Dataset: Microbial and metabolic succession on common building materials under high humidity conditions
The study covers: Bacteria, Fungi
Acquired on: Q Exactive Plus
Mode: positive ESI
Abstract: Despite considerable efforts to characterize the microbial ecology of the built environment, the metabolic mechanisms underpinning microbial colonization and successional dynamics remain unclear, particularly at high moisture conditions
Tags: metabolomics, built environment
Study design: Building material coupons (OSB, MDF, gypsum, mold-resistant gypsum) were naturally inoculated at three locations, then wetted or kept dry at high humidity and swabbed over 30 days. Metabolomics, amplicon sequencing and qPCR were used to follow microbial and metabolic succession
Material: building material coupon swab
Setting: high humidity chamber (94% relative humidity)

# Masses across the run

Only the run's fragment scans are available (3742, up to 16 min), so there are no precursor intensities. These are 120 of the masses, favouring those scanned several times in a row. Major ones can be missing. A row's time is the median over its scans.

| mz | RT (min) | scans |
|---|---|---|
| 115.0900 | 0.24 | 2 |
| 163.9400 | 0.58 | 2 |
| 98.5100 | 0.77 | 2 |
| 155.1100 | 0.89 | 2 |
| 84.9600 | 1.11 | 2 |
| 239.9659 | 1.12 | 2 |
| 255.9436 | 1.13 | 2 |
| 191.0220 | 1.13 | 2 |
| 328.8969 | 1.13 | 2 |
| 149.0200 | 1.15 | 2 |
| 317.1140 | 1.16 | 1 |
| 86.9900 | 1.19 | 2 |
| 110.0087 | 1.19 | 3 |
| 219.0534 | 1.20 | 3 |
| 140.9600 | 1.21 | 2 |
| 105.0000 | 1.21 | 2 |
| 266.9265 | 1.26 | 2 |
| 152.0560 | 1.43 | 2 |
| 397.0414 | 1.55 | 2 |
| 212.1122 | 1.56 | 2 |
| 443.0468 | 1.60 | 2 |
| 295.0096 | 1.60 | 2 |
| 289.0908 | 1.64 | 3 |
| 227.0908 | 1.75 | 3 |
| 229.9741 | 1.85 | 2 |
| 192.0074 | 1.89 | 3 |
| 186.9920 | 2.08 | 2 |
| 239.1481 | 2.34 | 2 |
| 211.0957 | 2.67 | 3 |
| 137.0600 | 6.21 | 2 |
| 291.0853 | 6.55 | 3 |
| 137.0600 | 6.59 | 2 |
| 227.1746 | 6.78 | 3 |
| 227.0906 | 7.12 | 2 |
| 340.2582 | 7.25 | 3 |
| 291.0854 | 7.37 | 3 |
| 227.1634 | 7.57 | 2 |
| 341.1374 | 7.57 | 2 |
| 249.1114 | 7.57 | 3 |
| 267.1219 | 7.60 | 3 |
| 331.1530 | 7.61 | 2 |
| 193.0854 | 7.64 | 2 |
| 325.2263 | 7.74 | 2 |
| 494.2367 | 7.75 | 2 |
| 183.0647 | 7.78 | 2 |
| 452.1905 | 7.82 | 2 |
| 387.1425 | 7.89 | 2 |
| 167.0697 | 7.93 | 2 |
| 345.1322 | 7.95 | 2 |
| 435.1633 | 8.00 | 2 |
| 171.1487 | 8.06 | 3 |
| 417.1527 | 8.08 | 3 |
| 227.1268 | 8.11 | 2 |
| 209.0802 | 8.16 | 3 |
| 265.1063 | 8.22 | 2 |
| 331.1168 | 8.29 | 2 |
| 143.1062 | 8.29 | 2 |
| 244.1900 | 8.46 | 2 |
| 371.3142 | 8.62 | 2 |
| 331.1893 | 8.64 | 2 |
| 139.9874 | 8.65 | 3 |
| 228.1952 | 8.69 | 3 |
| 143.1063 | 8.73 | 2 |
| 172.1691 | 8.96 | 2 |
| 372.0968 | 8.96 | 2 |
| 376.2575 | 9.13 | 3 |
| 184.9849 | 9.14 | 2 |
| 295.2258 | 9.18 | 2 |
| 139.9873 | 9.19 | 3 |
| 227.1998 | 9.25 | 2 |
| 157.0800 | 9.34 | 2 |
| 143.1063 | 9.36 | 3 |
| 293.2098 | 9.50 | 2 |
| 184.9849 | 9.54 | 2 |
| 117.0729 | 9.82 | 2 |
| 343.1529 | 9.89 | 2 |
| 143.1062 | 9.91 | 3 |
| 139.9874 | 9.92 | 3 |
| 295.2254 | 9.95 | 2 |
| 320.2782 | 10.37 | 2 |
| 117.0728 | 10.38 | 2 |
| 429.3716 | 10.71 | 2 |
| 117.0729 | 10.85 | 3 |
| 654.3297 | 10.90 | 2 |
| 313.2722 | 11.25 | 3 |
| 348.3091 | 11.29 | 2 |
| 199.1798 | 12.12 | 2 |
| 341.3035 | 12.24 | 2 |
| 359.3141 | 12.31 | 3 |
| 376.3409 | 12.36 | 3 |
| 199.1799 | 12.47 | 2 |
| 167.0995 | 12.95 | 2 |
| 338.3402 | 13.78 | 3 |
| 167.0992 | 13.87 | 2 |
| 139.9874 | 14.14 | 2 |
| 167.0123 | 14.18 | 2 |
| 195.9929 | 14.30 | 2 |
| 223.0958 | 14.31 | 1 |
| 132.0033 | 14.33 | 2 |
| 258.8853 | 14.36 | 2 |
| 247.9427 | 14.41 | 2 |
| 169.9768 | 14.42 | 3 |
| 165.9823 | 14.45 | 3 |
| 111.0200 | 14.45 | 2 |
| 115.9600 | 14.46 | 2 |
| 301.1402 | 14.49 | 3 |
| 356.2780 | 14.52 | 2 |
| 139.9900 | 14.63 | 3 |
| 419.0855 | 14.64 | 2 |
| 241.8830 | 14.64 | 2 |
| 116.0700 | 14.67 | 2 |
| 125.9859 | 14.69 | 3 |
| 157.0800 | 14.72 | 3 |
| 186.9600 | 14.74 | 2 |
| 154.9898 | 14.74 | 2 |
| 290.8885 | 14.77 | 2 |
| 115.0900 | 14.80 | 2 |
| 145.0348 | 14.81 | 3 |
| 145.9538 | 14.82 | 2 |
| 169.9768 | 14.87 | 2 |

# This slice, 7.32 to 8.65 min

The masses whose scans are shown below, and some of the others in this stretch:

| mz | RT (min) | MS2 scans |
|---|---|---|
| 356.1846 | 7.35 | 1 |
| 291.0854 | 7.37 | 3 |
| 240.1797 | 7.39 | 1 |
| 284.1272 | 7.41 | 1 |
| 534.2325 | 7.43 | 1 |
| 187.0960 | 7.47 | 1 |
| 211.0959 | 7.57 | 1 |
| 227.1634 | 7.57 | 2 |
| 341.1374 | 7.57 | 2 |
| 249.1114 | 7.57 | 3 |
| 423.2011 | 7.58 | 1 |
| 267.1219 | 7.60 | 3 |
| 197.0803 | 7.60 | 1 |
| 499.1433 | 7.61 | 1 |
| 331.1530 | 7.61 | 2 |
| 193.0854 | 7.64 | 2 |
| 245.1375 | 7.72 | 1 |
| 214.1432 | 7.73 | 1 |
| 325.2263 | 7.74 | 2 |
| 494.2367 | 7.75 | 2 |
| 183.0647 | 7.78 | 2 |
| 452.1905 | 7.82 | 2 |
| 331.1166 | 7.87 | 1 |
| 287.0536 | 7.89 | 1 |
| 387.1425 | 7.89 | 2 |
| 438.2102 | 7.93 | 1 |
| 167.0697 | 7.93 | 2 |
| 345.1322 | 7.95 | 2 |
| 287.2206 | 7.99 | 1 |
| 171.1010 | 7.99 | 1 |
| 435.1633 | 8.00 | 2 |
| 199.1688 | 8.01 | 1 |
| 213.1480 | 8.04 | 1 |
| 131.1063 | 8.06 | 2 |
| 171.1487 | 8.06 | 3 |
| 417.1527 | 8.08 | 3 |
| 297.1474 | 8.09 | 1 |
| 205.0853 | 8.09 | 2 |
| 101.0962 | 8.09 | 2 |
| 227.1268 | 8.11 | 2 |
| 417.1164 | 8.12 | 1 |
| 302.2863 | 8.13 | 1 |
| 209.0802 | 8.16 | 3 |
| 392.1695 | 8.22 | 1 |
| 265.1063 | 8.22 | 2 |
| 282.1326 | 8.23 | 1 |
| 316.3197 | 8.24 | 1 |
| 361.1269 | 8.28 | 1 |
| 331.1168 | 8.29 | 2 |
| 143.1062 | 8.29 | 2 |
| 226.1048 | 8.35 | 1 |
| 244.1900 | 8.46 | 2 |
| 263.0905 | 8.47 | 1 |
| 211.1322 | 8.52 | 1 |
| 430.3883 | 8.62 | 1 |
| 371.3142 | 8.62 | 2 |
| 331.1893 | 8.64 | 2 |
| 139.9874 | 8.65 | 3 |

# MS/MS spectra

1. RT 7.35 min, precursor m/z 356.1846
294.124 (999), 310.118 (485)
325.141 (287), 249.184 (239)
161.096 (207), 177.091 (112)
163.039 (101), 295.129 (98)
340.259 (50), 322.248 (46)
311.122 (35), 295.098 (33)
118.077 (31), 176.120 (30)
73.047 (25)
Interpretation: The ion is C21H26NO4+. Likely class: Aporphines.
Peak formulas, by exact mass:
  161.096 = C11H13O+
  163.039 = C9H7O3+
  177.091 = C11H13O2+
  294.124 = C19H18O3+•
  310.118 = C19H18O4+•
  325.141 = C20H21O4+ (CH5N lost)

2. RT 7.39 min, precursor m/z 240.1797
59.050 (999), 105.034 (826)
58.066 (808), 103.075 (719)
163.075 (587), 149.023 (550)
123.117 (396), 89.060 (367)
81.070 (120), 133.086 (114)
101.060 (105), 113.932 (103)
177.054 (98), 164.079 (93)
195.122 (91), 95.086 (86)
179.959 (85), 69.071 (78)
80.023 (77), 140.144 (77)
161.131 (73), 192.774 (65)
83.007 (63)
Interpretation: The ion is C10H26NO5+. Likely class: Organooxygen compounds.
Peak formulas, by exact mass:
  59.050 = C3H7O+
  69.071 = C5H9+
  81.070 = C6H9+
  89.060 = C4H9O2+
  95.086 = C7H11+
  101.060 = C5H9O2+
  103.075 = C5H11O2+
  123.117 = C9H15+
  195.122 = C8H19O5+ (C2H7N lost)

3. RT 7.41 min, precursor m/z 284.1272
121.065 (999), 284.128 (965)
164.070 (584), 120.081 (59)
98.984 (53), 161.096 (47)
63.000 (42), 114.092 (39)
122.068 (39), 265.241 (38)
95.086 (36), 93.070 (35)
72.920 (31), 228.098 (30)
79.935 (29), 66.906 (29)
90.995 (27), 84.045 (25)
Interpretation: Likely formula C17H17NO3 ([M+H]+, ion C17H18NO3+).
Peak formulas, by exact mass:
  120.081 = C8H10N+
  121.065 = C8H9O+
  161.096 = C11H13O+
  164.070 = C9H10NO2+
  284.128 = precursor

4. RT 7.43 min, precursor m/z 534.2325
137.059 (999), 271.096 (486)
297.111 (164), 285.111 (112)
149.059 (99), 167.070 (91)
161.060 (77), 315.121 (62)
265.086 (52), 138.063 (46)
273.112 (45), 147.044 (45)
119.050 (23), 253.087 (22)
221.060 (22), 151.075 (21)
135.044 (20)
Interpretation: Likely formula C27H32O10 ([M+NH4]+, ion C27H36NO10+). Likely class: Dibenzylbutane lignans.
Peak formulas, by exact mass:
  137.059 = C8H9O2+
  147.044 = C9H7O2+
  149.059 = C9H9O2+
  161.060 = C10H9O2+
  167.070 = C9H11O3+
  265.086 = C17H13O3+
  271.096 = C16H15O4+
  273.112 = C16H17O4+
  285.111 = C17H17O4+
  297.111 = C18H17O4+
  315.121 = C18H19O5+
Ranked candidates for C27H32O10 [M+NH4]+:
  COc1cc(C(O)C(CO)Oc2ccc(C(O)C(CO)c3ccc(O)c(OC)c3)cc2OC)ccc1O, p=0.44
  COc1cc(C(O)C(CO)Oc2ccc(C(O)C(CO)Oc3ccccc3OC)cc2OC)ccc1O, p=0.06
  none of these, p=0.50

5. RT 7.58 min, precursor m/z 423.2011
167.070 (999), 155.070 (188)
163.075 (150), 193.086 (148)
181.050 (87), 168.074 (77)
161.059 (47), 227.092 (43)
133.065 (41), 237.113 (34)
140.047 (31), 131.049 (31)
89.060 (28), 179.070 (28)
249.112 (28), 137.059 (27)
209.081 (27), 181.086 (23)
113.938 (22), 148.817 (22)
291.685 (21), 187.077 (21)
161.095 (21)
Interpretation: Likely formula C22H30O8 ([M+H]+, ion C22H31O8+).
Peak formulas, by exact mass:
  133.065 = C9H9O+
  155.070 = C8H11O3+
  161.059 = C10H9O2+
  163.075 = C10H11O2+
  167.070 = C9H11O3+
  181.050 = C9H9O4+
  193.086 = C11H13O3+
  227.092 = C11H15O5+
Ranked candidates for C22H30O8 [M+H]+:
  5,5'-Dimethoxysecoisolariciresinol, COc1cc(CC(CO)C(CO)Cc2cc(OC)c(O)c(OC)c2)cc(OC)c1O, p=0.38
  COc1cc(CC(O)C(O)CC(O)CCc2cc(OC)c(O)c(OC)c2)ccc1O, p=0.04
  none of these, p=0.58

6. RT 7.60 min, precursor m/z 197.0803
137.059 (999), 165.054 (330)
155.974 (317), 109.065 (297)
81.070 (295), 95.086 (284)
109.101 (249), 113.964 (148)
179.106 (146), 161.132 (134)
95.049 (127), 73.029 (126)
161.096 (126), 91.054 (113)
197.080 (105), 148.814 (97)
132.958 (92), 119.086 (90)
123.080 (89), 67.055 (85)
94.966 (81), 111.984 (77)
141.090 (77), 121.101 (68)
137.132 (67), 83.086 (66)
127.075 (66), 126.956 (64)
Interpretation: Likely formula C10H12O4 ([M+H]+, ion C10H13O4+).
Peak formulas, by exact mass:
  67.055 = C5H7+
  73.029 = C3H5O2+
  81.070 = C6H9+
  83.086 = C6H11+
  91.054 = C7H7+
  95.049 = C6H7O+
  95.086 = C7H11+
  109.065 = C7H9O+ (C3H4O3 lost)
  109.101 = C8H13+ (C2O4 lost)
  119.086 = C9H11+ (CH2O4 lost)
  123.080 = C8H11O+ (C2H2O3 lost)
  127.075 = C7H11O2+ (C3H2O2 lost)
  137.059 = C8H9O2+ (C2H4O2 lost)
  141.090 = C8H13O2+ (C2O2 lost)
  165.054 = C9H9O3+ (CH4O lost)
  197.080 = precursor

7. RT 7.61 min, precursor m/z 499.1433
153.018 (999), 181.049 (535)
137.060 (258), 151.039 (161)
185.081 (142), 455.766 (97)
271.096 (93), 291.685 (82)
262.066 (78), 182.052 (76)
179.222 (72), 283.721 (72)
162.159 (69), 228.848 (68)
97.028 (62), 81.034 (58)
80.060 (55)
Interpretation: Tentative composition C22H27O13+.
Peak formulas, by exact mass:
  81.034 = C5H5O+
  97.028 = C5H5O2+
  137.060 = C8H9O2+
  151.039 = C8H7O3+
  153.018 = C7H5O4+
  181.049 = C9H9O4+
  185.081 = C9H13O4+
  271.096 = C16H15O4+
Ranked candidates for C22H26O13 [M+H]+:
  COc1cc(OC2OC(COC(=O)c3cc(O)c(O)c(O)c3)C(O)C(O)C2O)cc(OC)c1OC, p=0.16
  CC1=CC(O)C2(O)C=COC(OC3OC(COC(=O)c4cc(O)c(O)c(O)c4)C(O)C(O)C3O)C12, p=0.06
  COc1cc(OC)c(OC2OC(COC(=O)c3cc(O)c(O)c(O)c3)C(O)C(O)C2O)c(OC)c1, p=0.03
  none of these, p=0.75

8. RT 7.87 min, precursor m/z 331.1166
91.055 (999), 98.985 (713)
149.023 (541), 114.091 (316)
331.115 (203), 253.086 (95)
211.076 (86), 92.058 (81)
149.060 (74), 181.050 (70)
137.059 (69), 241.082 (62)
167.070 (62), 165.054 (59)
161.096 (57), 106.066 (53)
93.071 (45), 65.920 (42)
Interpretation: Likely formula C18H18O6 ([M+H]+, ion C18H19O6+).
Peak formulas, by exact mass:
  91.055 = C7H7+
  93.071 = C7H9+
  137.059 = C8H9O2+
  149.023 = C8H5O3+
  149.060 = C9H9O2+
  161.096 = C11H13O+
  165.054 = C9H9O3+
  167.070 = C9H11O3+
  181.050 = C9H9O4+
  211.076 = C14H11O2+
  253.086 = C16H13O3+ (C2H6O3 lost)
  331.115 = precursor

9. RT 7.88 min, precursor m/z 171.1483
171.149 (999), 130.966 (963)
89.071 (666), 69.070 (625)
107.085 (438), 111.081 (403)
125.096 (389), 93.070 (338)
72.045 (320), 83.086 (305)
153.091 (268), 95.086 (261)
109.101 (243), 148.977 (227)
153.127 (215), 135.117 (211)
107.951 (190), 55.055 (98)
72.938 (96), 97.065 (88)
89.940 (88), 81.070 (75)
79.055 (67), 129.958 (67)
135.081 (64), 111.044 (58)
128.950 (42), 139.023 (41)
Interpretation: The ion is C9H19N2O+. A better scan would help confirm this.
Peak formulas, by exact mass:
  55.055 = C4H7+
  69.070 = C5H9+
  72.045 = C3H6NO+ (C6H13N lost)
  79.055 = C6H7+
  81.070 = C6H9+ (C3H10N2O lost)
  83.086 = C6H11+ (C3H8N2O lost)
  89.071 = C3H9N2O+ (C6H10 lost)
  93.070 = C7H9+
  95.086 = C7H11+ (C2H8N2O lost)
  97.065 = C6H9O+ (C3H10N2 lost)
  107.085 = C8H11+
  109.101 = C8H13+ (CH6N2O lost)
  111.081 = C7H11O+ (C2H8N2 lost)
  125.096 = C8H13O+ (CH6N2 lost)
  171.149 = precursor

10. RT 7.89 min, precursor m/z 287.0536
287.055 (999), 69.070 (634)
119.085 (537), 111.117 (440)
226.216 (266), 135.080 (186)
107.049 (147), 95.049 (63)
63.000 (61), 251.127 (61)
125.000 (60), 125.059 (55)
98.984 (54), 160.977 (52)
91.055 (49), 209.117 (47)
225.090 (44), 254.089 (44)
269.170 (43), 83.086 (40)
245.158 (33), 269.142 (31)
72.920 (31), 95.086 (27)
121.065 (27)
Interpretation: Tentative composition C15H11O6+.

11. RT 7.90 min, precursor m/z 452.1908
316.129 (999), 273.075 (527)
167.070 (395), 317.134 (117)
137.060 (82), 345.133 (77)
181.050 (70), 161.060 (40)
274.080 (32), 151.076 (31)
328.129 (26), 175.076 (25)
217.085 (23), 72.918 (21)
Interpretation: Tentative composition C22H30NO9+. This ion alone may not settle the call.
Peak formulas, by exact mass:
  137.060 = C8H9O2+
  167.070 = C9H11O3+
  181.050 = C9H9O4+
  273.075 = C15H13O5+
  316.129 = C18H20O5+•
  345.133 = C19H21O6+

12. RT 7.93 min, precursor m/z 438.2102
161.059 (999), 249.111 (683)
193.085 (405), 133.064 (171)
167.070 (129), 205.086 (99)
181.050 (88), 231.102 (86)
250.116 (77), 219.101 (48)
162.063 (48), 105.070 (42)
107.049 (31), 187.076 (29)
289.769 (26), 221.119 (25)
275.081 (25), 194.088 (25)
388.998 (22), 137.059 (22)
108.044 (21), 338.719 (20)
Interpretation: Tentative composition C22H32NO8+.
Peak formulas, by exact mass:
  105.070 = C8H9+
  133.064 = C9H9O+
  161.059 = C10H9O2+
  167.070 = C9H11O3+
  181.050 = C9H9O4+
  193.085 = C11H13O3+
  205.086 = C12H13O3+
  219.101 = C13H15O3+
  231.102 = C14H15O3+
  249.111 = C14H17O4+

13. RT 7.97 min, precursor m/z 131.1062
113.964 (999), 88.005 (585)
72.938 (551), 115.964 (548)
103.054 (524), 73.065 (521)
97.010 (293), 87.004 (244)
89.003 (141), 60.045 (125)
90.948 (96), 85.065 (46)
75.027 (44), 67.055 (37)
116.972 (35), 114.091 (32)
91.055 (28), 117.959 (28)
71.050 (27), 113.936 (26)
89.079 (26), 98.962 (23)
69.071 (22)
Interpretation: Likely formula C7H14O2 ([M+H]+, ion C7H15O2+). Some main peaks are unassigned, so the spectrum may be mixed.

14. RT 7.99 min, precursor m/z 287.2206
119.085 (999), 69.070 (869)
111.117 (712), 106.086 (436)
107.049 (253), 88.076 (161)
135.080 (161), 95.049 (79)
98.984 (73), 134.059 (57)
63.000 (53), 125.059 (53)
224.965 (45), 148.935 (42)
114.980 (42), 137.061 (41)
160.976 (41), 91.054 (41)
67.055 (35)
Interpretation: Likely 2,2,4-Trimethyl-1,3-pentadienol diisobutyrate, CC(C)C(=O)OCC(C)(C)C(OC(=O)C(C)C)C(C)C (C16H30O4, [M+H]+). Likely class: Carboxylic acids and derivatives.
Peak formulas, by exact mass:
  69.070 = C5H9+
  91.054 = C7H7+
  95.049 = C6H7O+
  107.049 = C7H7O+
  111.117 = C8H15+
  119.085 = C9H11+
  125.059 = C7H9O2+
  135.080 = C9H11O+
  137.061 = C8H9O2+
Ranked candidates for C16H30O4 [M+H]+:
  2,2,4-Trimethyl-1,3-pentadienol diisobutyrate, CC(C)C(=O)OCC(C)(C)C(OC(=O)C(C)C)C(C)C, p=0.79
  none of these, p=0.21

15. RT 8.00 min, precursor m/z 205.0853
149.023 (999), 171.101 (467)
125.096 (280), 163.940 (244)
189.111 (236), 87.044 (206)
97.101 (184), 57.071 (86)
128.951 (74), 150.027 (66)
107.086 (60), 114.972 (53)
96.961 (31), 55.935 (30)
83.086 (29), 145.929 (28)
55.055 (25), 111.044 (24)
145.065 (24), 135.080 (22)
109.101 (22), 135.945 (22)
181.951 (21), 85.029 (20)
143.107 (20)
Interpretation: The ion is C12H13O3+.

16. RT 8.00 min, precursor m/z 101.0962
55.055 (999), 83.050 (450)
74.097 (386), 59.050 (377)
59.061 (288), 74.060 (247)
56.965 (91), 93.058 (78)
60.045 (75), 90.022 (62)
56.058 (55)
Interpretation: Likely formula C6H12O ([M+H]+, ion C6H13O+).
Peak formulas, by exact mass:
  55.055 = C4H7+ (C2H6O lost)
  59.050 = C3H7O+ (C3H6 lost)
Ranked candidates for C6H12O [M+H]+:
  Methyl isobutyl ketone, CC(=O)CC(C)C, p=0.46
  none of these, p=0.54

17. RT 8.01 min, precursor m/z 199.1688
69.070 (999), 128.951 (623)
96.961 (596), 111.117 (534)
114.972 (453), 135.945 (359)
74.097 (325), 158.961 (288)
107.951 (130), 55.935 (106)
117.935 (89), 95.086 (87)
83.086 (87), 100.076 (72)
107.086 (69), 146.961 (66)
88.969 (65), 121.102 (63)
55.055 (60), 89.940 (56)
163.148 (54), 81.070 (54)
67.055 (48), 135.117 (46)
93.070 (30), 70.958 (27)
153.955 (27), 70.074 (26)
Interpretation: Likely formula C12H22O2 ([M+H]+, ion C12H23O2+). Some main peaks are unassigned, so the spectrum may be mixed.

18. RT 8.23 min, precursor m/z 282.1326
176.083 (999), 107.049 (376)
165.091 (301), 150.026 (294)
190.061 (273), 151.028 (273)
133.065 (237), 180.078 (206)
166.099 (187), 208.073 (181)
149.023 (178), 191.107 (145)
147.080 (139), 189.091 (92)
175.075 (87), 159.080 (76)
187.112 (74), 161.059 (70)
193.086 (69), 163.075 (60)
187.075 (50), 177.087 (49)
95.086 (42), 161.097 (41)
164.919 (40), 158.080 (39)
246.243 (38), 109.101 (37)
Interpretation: Tentative formulas, best first: C14H20NO5+, score 0.64. Under C14H20NO5+: assigned product ions: 193.086 C11H13O3+, 191.107 C12H15O2+, 189.091 C12H13O2+, 187.112 C13H15O+, 187.075 C12H11O2+, 175.075 C11H11O2+, 165.091 C10H13O2+, 163.075 C10H11O2+, 161.097 C11H13O+, 161.059 C10H9O2+, 159.080 C11H11O+, 149.023 C8H5O3+, 147.080 C10H11O+, 133.065 C9H9O+, 107.049 C7H7O+, 95.086 C7H11+.

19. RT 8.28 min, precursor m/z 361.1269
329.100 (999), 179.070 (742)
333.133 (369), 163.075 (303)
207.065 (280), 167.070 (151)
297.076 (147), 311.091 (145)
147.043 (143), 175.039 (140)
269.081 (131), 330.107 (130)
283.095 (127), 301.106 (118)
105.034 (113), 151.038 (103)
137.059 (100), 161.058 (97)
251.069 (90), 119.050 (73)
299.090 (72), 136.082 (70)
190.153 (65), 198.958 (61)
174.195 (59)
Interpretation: Likely formula C19H20O7 ([M+H]+, ion C19H21O7+).
Peak formulas, by exact mass:
  105.034 = C7H5O+
  119.050 = C8H7O+
  137.059 = C8H9O2+
  147.043 = C9H7O2+
  151.038 = C8H7O3+
  161.058 = C10H9O2+
  163.075 = C10H11O2+
  167.070 = C9H11O3+
  175.039 = C10H7O3+
  179.070 = C10H11O3+
  207.065 = C11H11O4+
  251.069 = C16H11O3+
  269.081 = C16H13O4+ (C3H8O3 lost)
  283.095 = C17H15O4+ (C2H6O3 lost)
  297.076 = C17H13O5+
  299.090 = C17H15O5+ (C2H6O2 lost)
  301.106 = C17H17O5+ (C2H4O2 lost)
  311.091 = C18H15O5+
  329.100 = C18H17O6+ (CH4O lost)
  333.133 = C18H21O6+ (CO lost)

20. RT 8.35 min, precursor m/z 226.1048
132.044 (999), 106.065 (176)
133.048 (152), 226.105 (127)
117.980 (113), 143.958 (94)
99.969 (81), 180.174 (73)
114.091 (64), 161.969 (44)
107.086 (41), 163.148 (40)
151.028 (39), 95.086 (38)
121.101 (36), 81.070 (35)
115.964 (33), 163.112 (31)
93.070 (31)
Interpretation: The ion is C14H13N2O+. What was isolated is the M+1 isotope of that ion.

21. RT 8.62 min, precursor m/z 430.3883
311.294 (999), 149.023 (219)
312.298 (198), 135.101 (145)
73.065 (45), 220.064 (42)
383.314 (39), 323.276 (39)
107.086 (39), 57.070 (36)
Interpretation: Tentative formulas, best first: C25H52NO4+, score 0.81. Under C25H52NO4+: fragment formulas: 311.294 C20H39O2+, 135.101 C6H15O3+, 73.065 C4H9O+.

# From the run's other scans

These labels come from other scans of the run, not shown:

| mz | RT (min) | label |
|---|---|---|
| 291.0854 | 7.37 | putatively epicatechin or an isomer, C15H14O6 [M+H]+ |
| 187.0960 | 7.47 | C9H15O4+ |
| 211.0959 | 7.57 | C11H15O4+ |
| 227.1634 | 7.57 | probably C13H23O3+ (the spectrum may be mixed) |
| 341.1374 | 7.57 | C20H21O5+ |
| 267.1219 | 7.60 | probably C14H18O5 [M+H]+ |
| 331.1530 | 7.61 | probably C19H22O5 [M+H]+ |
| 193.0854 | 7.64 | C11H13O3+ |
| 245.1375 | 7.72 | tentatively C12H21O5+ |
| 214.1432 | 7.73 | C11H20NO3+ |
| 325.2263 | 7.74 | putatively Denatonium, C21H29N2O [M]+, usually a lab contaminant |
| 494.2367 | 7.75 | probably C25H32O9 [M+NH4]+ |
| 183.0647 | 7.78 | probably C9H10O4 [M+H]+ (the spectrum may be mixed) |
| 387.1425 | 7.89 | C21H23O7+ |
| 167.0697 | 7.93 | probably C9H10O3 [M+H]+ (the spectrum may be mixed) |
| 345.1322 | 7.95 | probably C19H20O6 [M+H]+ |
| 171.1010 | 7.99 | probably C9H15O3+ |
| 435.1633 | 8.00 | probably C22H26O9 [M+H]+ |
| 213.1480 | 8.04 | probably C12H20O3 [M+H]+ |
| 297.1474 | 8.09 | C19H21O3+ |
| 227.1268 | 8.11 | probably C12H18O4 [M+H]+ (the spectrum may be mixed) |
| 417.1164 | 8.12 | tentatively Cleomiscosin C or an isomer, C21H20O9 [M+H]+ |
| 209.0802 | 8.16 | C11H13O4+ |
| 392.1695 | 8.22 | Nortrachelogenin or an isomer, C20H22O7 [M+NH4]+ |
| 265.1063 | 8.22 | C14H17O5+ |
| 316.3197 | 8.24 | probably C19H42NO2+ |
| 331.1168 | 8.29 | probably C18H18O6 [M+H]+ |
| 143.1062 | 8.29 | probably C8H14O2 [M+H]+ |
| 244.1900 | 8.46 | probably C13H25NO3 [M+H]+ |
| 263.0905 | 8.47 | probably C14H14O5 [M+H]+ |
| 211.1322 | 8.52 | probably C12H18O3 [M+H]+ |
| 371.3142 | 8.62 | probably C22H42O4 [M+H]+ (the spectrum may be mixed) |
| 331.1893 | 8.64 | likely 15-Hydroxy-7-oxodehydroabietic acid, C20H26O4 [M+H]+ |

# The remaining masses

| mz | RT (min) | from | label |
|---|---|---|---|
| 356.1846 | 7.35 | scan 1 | C21H26NO4+ |
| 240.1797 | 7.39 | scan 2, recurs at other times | C10H26NO5+ (perhaps background, or a peak's tail) |
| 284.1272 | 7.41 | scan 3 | probably C17H17NO3 [M+H]+ |
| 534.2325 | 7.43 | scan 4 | probably C27H32O10 [M+NH4]+ |
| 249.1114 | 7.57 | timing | probably [M+H-H2O]+ of the molecule that gives 267.1219 (C14H18O5) |
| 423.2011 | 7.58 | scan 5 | probably C22H30O8 [M+H]+ |
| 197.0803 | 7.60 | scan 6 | probably C10H12O4 [M+H]+ |
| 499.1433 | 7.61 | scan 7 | tentatively C22H27O13+ |
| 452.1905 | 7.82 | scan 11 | tentatively C22H30NO9+ |
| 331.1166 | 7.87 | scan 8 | probably C18H18O6 [M+H]+ |
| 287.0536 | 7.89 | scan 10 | tentatively C15H11O6+ |
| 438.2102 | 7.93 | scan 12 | tentatively C22H32NO8+ |
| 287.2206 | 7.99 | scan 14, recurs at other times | likely 2,2,4-Trimethyl-1,3-pentadienol diisobutyrate, C16H30O4 [M+H]+, usually a lab contaminant (perhaps background, or a peak's tail) |
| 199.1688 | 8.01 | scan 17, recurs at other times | probably C12H22O2 [M+H]+ (the spectrum may be mixed) (perhaps background, or a peak's tail) |
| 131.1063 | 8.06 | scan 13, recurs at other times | probably C7H14O2 [M+H]+ (the spectrum may be mixed) (perhaps background, or a peak's tail) |
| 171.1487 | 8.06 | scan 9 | probably C9H19N2O+ |
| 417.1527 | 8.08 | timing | probably [M+H-H2O]+ of the molecule that gives 435.1633 (C22H26O9) |
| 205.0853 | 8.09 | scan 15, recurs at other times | probably C12H13O3+ (perhaps background, or a peak's tail) |
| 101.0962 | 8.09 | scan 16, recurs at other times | probably C6H12O [M+H]+ (perhaps background, or a peak's tail) |
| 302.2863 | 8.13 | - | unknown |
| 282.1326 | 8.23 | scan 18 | unknown |
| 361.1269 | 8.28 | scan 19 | probably C19H20O7 [M+H]+ |
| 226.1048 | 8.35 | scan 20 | perhaps an isotope peak of C14H13N2O+ |
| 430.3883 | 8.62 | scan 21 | unknown |
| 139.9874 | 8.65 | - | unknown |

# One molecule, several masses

- At 7.60 min, 2 masses probably come from one molecule, C14H18O5: 267.1219 [M+H]+ and 249.1114 [M+H-H2O]+.
- At 8.00 min, 2 masses probably come from one molecule, C22H26O9: 435.1633 [M+H]+ and 417.1527 [M+H-H2O]+.